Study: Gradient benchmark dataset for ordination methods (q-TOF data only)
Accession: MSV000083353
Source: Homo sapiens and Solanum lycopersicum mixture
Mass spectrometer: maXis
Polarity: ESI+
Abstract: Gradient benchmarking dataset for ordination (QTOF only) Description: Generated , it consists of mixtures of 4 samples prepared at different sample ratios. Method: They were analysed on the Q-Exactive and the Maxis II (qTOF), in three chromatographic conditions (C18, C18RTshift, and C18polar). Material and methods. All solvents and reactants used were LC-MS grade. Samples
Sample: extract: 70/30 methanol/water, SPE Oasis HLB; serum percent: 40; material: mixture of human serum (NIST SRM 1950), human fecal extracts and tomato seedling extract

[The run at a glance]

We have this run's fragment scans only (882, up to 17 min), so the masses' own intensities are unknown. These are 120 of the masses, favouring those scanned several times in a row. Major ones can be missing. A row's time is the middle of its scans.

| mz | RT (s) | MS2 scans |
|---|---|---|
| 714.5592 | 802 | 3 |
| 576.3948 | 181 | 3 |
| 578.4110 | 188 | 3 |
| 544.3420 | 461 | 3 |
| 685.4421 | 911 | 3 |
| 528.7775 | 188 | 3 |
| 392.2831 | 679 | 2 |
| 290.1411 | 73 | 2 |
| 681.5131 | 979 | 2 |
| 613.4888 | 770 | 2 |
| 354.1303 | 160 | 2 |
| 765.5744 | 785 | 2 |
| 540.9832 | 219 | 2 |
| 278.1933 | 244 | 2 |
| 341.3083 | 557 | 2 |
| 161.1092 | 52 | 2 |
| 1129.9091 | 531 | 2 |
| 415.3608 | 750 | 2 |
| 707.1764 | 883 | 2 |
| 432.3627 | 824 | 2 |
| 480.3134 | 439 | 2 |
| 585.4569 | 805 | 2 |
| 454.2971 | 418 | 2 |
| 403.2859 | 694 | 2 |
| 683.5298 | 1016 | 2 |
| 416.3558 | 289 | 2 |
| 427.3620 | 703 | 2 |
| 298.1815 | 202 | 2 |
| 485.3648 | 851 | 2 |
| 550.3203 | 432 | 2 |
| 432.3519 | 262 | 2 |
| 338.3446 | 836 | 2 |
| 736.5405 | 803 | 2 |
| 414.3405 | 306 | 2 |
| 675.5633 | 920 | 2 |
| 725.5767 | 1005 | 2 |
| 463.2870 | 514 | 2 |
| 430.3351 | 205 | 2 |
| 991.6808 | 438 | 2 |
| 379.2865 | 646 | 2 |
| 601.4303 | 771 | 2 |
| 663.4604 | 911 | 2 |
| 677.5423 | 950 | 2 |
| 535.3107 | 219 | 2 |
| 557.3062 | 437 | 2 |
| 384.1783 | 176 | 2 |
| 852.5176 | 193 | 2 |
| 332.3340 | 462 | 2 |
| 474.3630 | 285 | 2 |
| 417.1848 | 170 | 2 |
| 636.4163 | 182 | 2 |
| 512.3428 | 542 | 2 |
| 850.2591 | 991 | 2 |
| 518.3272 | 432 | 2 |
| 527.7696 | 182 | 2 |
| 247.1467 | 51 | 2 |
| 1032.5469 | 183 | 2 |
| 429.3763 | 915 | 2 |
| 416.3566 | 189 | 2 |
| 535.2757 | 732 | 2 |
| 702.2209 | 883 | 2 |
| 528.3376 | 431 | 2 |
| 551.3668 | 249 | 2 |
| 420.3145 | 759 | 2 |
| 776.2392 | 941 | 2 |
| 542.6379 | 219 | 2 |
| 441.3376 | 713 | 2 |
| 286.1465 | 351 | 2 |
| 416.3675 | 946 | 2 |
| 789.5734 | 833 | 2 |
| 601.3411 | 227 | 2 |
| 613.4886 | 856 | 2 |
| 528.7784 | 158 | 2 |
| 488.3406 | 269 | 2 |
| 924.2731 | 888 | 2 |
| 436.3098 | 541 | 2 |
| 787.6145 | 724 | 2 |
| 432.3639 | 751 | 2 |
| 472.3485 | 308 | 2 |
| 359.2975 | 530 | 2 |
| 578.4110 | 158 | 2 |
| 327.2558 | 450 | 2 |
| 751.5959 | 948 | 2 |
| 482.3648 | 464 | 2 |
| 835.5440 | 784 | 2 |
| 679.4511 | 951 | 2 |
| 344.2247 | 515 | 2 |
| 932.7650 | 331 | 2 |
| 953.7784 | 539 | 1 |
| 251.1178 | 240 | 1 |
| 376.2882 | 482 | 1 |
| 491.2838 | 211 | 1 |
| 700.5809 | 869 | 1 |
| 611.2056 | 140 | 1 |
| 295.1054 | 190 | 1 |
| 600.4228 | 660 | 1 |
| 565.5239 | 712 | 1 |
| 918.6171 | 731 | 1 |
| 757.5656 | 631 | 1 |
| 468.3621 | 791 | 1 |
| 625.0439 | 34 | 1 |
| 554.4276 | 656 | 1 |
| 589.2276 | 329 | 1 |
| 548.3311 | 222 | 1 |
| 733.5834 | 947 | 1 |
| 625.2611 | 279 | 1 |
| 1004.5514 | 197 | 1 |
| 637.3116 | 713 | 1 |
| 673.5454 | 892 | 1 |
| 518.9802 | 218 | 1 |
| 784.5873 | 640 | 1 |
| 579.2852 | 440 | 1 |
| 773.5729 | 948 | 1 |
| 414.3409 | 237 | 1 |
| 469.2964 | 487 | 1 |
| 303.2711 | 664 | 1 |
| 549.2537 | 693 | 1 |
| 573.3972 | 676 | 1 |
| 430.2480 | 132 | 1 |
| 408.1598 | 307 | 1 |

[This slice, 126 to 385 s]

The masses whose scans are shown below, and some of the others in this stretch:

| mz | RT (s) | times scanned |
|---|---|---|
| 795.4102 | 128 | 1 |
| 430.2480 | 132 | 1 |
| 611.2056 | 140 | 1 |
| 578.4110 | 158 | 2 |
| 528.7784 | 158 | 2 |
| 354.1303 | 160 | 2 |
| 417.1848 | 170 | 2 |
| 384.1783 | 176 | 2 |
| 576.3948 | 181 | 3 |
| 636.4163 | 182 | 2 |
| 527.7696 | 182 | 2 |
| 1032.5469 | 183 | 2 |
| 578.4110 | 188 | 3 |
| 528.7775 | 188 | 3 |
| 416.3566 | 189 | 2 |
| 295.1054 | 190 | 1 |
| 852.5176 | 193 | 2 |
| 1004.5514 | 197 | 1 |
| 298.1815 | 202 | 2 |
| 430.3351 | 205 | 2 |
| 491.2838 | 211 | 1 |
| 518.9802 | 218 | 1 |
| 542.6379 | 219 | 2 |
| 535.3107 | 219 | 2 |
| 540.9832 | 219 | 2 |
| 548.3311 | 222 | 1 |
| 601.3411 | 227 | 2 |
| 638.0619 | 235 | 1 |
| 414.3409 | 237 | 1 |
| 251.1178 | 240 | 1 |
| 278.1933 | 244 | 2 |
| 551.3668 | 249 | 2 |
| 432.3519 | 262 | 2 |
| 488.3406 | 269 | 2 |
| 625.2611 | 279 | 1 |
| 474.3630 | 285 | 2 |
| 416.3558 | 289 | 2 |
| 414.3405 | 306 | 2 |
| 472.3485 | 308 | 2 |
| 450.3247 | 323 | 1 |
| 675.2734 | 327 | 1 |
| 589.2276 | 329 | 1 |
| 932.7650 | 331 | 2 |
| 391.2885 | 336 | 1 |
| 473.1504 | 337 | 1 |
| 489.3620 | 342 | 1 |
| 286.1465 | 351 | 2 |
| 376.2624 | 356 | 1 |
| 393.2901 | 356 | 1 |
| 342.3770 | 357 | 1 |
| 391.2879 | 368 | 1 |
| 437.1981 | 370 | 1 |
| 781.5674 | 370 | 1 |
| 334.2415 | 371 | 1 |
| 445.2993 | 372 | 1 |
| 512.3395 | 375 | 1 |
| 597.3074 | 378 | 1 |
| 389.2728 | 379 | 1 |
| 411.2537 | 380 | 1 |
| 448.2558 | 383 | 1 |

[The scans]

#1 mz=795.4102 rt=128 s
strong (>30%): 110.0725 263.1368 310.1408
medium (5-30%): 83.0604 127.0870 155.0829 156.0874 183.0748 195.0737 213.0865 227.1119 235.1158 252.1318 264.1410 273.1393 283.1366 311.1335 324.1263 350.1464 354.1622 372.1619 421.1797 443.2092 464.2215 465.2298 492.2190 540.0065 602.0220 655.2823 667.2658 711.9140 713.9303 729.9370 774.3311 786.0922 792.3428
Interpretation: Small ions: 127.0870 C6H11N2O+, 83.0604 C4H7N2+.

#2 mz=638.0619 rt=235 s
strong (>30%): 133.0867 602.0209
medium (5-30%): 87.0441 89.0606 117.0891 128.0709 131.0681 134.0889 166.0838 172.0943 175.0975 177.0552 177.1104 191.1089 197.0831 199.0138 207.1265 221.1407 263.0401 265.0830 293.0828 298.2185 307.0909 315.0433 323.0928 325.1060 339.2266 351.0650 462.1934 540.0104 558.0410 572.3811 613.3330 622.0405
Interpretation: Small ions: 128.0709 C6H10NO2+, 87.0441 C4H7O2+.

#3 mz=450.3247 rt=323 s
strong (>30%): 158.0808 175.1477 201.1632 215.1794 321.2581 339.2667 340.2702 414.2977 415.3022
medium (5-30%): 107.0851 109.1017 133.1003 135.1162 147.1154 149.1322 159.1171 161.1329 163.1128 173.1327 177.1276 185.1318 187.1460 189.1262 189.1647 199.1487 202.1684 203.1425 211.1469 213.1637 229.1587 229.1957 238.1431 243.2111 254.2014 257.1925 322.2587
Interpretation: Ion formula C26H44NO5+; adduct and structure open. Likely class: Steroids and steroid derivatives.
Peak formulas, by exact mass:
- m/z 107.0851 C8H11+
- m/z 109.1017 C8H13+
- m/z 133.1003 C10H13+
- m/z 135.1162 C10H15+
- m/z 149.1322 C11H17+
- m/z 158.0808 C7H12NO3+
- m/z 159.1171 C12H15+
- m/z 161.1329 C12H17+
- m/z 173.1327 C13H17+
- m/z 175.1477 C13H19+
- m/z 177.1276 C12H17O+
- m/z 185.1318 C14H17+
- m/z 189.1262 C13H17O+
- m/z 199.1487 C15H19+
- m/z 201.1632 C15H21+
- m/z 203.1425 C14H19O+
- m/z 213.1637 C16H21+
- m/z 215.1794 C16H23+
- m/z 229.1587 C16H21O+
- m/z 229.1957 C17H25+
- m/z 238.1431 C13H20NO3+
- m/z 243.2111 C18H27+
- m/z 321.2581 C24H33+
- m/z 339.2667 C24H35O+

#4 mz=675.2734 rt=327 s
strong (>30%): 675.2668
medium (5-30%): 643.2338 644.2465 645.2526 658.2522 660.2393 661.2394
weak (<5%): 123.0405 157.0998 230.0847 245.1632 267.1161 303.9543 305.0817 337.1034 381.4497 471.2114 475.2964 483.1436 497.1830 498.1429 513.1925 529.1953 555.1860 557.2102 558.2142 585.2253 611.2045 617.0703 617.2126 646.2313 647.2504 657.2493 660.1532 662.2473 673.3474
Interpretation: Not annotated.

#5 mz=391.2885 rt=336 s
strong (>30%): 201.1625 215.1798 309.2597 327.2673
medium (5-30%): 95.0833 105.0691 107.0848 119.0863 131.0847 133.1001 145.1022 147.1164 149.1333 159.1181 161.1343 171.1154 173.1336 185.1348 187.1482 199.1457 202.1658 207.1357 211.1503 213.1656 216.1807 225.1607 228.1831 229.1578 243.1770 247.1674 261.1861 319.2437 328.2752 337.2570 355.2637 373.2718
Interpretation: Ion formula C24H39O4+; adduct and structure open. This scan alone may not settle the call.

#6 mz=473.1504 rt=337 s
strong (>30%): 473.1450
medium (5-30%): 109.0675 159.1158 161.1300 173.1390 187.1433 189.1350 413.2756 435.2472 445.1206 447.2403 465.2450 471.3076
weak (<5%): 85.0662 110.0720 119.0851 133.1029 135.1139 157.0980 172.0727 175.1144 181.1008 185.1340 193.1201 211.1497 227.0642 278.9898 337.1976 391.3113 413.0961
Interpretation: Tentative composition C22H27ClN2NaO6+. This ion alone may not settle the call.

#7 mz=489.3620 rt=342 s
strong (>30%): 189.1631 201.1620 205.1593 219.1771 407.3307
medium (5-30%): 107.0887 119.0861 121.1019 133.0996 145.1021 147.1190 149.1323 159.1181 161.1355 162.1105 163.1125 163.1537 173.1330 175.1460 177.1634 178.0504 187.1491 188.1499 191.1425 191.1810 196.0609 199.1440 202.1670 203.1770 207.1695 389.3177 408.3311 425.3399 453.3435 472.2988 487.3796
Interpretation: Ion formula C30H49O5+; adduct and structure open. This scan alone may not settle the call.

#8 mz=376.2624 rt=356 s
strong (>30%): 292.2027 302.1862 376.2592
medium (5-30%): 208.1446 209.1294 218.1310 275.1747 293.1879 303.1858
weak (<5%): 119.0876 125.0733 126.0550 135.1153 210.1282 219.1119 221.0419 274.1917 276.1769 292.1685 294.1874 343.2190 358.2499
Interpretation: [M+H]+ of C21H33N3O3; a weak lead is CC(C)(C)C(=O)Nc1cc(NC(=O)C(C)(C)C)cc(NC(=O)C(C)(C)C)c1 or something close to it. Likely class: Benzene and substituted derivatives.
Candidates for C21H33N3O3 [M+H]+, with the chance of each:
- 41% CC(C)(C)C(=O)Nc1cc(NC(=O)C(C)(C)C)cc(NC(=O)C(C)(C)C)c1
- 59% not listed
Peak formulas, by exact mass:
- m/z 126.0550 C6H8NO2+
- m/z 208.1446 C11H18N3O+
- m/z 219.1119 C12H15N2O2+
- m/z 274.1917 C16H24N3O+
- m/z 275.1747 C16H23N2O2+
- m/z 293.1879 C19H23N3+•
- m/z 302.1862 C17H24N3O2+ loss of C4H10O
- m/z 358.2499 C21H32N3O2+ loss of H2O
- m/z 376.2592 precursor

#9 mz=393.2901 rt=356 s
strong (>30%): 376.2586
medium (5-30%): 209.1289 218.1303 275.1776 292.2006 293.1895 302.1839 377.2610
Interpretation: Appears at about the same time as scan 8, and the two masses fit one molecule, C21H33N3O3, as [M+H]+ there and [M+NH4]+ here. [M+NH4]+ of C21H33N3O3; a weak lead is CC(C)(C)C(=O)Nc1cc(NC(=O)C(C)(C)C)cc(NC(=O)C(C)(C)C)c1 or something close to it. Likely class: Benzene and substituted derivatives.
Candidates for C21H33N3O3 [M+NH4]+, with the chance of each:
- 39% CC(C)(C)C(=O)Nc1cc(NC(=O)C(C)(C)C)cc(NC(=O)C(C)(C)C)c1
- 5% N-[3,5-bis(2-methylbutanoylamino)phenyl]-2-methylbutanamide, CCC(C)C(=O)Nc1cc(NC(=O)C(C)CC)cc(NC(=O)C(C)CC)c1
- 56% not listed
Peak formulas, by exact mass:
- m/z 209.1289 C11H17N2O2+
- m/z 292.2006 C16H26N3O2+
- m/z 376.2586 C21H34N3O3+ loss of NH3

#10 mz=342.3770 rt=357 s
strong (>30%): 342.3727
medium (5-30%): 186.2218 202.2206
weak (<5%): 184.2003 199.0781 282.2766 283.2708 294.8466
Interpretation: Ion formula C22H48NO+; adduct and structure open. This scan alone may not settle the call.

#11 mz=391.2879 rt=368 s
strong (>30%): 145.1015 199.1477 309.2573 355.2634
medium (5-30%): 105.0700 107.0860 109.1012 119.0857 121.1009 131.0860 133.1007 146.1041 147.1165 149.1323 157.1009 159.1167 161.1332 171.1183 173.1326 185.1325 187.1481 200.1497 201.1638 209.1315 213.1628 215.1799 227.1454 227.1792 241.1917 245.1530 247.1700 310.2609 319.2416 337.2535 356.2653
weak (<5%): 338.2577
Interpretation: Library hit: 12-Ketolithocholic acid; C24H38O4; [M+H]+; CC(CCC(=O)O)C1CCC2C3CCC4CC(O)CCC4(C)C3CC(=O)C12C. (Lipids and lipid-like molecules / Steroids and steroid derivatives).
Peak formulas, by exact mass:
- m/z 105.0700 C8H9+
- m/z 107.0860 C8H11+
- m/z 109.1012 C8H13+
- m/z 119.0857 C9H11+
- m/z 121.1009 C9H13+
- m/z 131.0860 C10H11+
- m/z 133.1007 C10H13+
- m/z 145.1015 C11H13+
- m/z 147.1165 C11H15+
- m/z 149.1323 C11H17+
- m/z 157.1009 C12H13+
- m/z 159.1167 C12H15+
- m/z 161.1332 C12H17+
- m/z 173.1326 C13H17+
- m/z 185.1325 C14H17+
- m/z 187.1481 C14H19+
- m/z 199.1477 C15H19+
- m/z 201.1638 C15H21+
- m/z 209.1315 C16H17+
- m/z 213.1628 C16H21+
- m/z 215.1799 C16H23+
- m/z 227.1792 C17H23+
- m/z 245.1530 C16H21O2+
- m/z 309.2573 C23H33+
- m/z 319.2416 C24H31+
- m/z 337.2535 C24H33O+ loss of 3 H2O
- m/z 355.2634 C24H35O2+ loss of 2 H2O

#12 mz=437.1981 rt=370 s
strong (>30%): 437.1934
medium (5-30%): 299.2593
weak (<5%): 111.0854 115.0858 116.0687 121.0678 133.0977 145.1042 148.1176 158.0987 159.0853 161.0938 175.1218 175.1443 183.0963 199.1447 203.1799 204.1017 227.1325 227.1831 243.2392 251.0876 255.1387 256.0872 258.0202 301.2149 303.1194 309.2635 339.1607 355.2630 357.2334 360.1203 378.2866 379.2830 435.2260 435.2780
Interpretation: Tentative composition C24H30NaO6+. This scan alone may not settle the call.

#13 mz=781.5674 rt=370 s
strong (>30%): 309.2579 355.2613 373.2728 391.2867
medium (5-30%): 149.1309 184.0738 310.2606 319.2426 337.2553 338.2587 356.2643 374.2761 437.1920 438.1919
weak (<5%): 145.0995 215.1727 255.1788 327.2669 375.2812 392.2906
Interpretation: Appears at about the same time as scan 11, and together they fit one molecule, C24H38O4, as [M+H]+ there and [2M+H]+ here. So this ion is probably C48H77O8+.

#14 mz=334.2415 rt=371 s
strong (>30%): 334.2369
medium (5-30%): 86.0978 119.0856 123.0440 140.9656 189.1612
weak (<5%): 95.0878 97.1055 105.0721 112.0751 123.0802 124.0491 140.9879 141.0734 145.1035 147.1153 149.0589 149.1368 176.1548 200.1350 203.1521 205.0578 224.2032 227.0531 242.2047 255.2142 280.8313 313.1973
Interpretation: Tentative composition C20H32NO3+.

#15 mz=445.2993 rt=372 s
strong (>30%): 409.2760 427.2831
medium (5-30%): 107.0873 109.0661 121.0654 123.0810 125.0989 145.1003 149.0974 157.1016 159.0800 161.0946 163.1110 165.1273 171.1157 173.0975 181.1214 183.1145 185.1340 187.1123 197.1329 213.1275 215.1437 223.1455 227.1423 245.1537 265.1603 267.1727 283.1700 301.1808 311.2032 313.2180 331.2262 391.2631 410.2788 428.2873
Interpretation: Ion C27H41O5+, likely [M+H]+ of C27H40O5; structure open.
Candidates for C27H40O5 [M+H]+, with the chance of each:
- 19% CC1CCC2(OC1)OC1CC3C4CCC5=CC(O)C(O)CC5(C)C4CC(=O)C3(C)C1C2C
- 5% CC1CCC2(OC1)OC1CC3C4CCC5CC(O)(O)CCC5(C)C4=CC(=O)C3(C)C1C2C
- 76% not listed
Peak formulas, by exact mass:
- m/z 121.0654 C8H9O+
- m/z 123.0810 C8H11O+
- m/z 145.1003 C11H13+
- m/z 157.1016 C12H13+
- m/z 159.0800 C11H11O+
- m/z 163.1110 C11H15O+
- m/z 165.1273 C11H17O+
- m/z 171.1157 C13H15+
- m/z 181.1214 C11H17O2+
- m/z 187.1123 C13H15O+
- m/z 197.1329 C15H17+
- m/z 213.1275 C15H17O+
- m/z 215.1437 C15H19O+
- m/z 227.1423 C16H19O+
- m/z 245.1537 C16H21O2+
- m/z 283.1700 C19H23O2+
- m/z 331.2262 C21H31O3+
- m/z 391.2631 C27H35O2+ loss of 3 H2O
- m/z 427.2831 C27H39O4+ loss of H2O

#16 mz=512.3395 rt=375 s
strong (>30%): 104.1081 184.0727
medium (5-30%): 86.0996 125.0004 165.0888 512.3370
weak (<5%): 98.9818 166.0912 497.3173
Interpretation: A weak lead: LPC 16:0;O, C24H50NO8P, [M+H]+. This scan alone may not settle the call.
Peak formulas, by exact mass:
- m/z 125.0004 C2H6O4P+
- m/z 184.0727 C5H15NO4P+
- m/z 512.3370 precursor

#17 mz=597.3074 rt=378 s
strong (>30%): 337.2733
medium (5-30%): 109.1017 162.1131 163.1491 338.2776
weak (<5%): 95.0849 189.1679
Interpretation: A weak lead: LPI 18:2, C27H49O12P, [M+H]+. This scan alone may not settle the call.
Peak formulas, by exact mass:
- m/z 95.0849 C7H11+
- m/z 109.1017 C8H13+
- m/z 337.2733 C21H37O3+

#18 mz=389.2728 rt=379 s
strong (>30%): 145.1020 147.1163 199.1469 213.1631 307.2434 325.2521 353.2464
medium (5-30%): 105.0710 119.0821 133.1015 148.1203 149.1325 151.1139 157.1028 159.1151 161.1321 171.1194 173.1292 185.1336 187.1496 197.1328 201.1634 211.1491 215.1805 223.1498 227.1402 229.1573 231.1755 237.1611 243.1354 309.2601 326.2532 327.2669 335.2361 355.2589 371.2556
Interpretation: Tentative composition C24H37O4+. Likely class: Steroids and steroid derivatives. This scan alone may not settle the call.
Peak formulas, by exact mass:
- m/z 133.1015 C10H13+
- m/z 145.1020 C11H13+
- m/z 147.1163 C11H15+
- m/z 149.1325 C11H17+
- m/z 161.1321 C12H17+
- m/z 197.1328 C15H17+
- m/z 201.1634 C15H21+
- m/z 213.1631 C16H21+
- m/z 325.2521 C23H33O+ loss of CH2O2 + H2O
- m/z 327.2669 C23H35O+ loss of CH2O3
- m/z 335.2361 C24H31O+ loss of 3 H2O
- m/z 353.2464 C24H33O2+ loss of 2 H2O

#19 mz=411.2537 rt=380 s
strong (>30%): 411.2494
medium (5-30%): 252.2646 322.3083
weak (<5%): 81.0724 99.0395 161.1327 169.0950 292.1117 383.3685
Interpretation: Tentative composition C24H36NaO4+. This scan alone may not settle the call.

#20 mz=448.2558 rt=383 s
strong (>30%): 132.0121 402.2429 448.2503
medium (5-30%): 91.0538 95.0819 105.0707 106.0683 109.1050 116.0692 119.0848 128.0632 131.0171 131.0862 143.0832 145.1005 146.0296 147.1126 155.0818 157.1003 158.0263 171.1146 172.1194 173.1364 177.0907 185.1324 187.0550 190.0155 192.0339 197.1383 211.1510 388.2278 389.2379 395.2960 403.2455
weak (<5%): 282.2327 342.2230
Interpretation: Small ions: 155.0818 C7H11N2O2+, 147.1126 C6H15N2O2+, 145.1005 C11H13+, 91.0538 C7H7+.

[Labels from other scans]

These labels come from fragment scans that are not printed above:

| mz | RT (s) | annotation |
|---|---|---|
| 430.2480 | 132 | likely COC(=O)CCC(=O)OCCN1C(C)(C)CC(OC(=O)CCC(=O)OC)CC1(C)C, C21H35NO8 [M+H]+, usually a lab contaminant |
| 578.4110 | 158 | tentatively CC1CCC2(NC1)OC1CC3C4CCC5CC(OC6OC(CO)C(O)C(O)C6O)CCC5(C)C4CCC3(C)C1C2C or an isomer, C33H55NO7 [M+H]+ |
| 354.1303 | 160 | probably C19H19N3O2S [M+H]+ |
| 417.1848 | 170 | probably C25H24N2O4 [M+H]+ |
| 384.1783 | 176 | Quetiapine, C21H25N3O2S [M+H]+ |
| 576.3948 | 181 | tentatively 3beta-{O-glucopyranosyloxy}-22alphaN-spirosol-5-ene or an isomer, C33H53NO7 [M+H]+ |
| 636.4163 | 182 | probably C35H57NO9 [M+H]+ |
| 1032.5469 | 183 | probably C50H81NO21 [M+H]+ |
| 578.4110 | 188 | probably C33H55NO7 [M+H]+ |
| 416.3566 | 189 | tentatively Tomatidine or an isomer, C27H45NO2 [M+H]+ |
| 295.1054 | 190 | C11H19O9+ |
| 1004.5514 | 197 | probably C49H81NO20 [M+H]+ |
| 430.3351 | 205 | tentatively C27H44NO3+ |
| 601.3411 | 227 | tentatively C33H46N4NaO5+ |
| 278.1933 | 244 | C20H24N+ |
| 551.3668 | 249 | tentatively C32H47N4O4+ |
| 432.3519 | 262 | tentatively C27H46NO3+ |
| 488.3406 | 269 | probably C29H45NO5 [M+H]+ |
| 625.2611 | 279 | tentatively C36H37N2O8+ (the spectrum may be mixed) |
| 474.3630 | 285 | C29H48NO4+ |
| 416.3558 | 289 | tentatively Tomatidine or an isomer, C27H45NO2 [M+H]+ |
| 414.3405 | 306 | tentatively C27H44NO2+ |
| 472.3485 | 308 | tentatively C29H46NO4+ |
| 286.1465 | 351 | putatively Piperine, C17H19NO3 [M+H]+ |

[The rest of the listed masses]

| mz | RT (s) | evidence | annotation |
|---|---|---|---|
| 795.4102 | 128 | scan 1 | unknown |
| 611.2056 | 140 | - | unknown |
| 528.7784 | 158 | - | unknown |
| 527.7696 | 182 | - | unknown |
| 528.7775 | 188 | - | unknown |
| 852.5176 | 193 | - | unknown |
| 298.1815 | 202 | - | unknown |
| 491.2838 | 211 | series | probably a PEG-type polymer or detergent, one of a series with steps of C2H4O |
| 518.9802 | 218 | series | probably a PEG-type polymer or detergent, one of a series with steps of C2H4O |
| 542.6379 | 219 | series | probably a PEG-type polymer or detergent, one of a series with steps of C2H4O |
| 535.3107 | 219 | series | probably a PEG-type polymer or detergent, one of a series with steps of C2H4O |
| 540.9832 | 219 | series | probably a PEG-type polymer or detergent, one of a series with steps of C2H4O |
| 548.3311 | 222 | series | probably a PEG-type polymer or detergent, one of a series with steps of C2H4O |
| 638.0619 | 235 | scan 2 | unknown |
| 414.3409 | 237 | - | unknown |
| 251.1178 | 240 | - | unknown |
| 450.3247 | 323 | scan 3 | C26H44NO5+ |
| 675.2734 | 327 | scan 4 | unknown |
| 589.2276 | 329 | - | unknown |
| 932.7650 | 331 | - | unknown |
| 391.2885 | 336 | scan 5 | probably C24H39O4+ |
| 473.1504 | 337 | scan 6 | tentatively C22H27ClN2NaO6+ |
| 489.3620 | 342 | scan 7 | probably C30H49O5+ |
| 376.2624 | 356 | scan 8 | tentatively CC(C)(C)C(=O)Nc1cc(NC(=O)C(C)(C)C)cc(NC(=O)C(C)(C)C)c1 or an isomer, C21H33N3O3 [M+H]+, usually a lab contaminant |
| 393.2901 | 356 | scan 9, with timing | probably [M+NH4]+ of the molecule that gives 376.2624 (C21H33N3O3), usually a lab contaminant |
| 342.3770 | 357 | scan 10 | probably C22H48NO+ |
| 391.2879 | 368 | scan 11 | putatively 12-Ketolithocholic acid, C24H38O4 [M+H]+ |
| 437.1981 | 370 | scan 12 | tentatively C24H30NaO6+ |
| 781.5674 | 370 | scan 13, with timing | probably [2M+H]+ of the molecule that gives 391.2879 (putatively 12-Ketolithocholic acid) |
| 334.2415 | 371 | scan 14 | tentatively C20H32NO3+ |
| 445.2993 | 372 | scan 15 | probably C27H40O5 [M+H]+ |
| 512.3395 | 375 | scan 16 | tentatively LPC 16:0;O, C24H50NO8P [M+H]+ |
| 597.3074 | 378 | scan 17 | tentatively LPI 18:2, C27H49O12P [M+H]+ |
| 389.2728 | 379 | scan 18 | tentatively C24H37O4+ |
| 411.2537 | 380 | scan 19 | tentatively C24H36NaO4+ |
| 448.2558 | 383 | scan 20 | unknown |

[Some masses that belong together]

- At 356 s, 2 masses probably come from one molecule, tentatively CC(C)(C)C(=O)Nc1cc(NC(=O)C(C)(C)C)cc(NC(=O)C(C)(C)C)c1 or an isomer (C21H33N3O3), usually a lab contaminant: 376.2624 [M+H]+ and 393.2901 [M+NH4]+.
- At 368 s, 2 masses probably come from one molecule, putatively 12-Ketolithocholic acid (C24H38O4): 391.2879 [M+H]+ and 781.5674 [2M+H]+.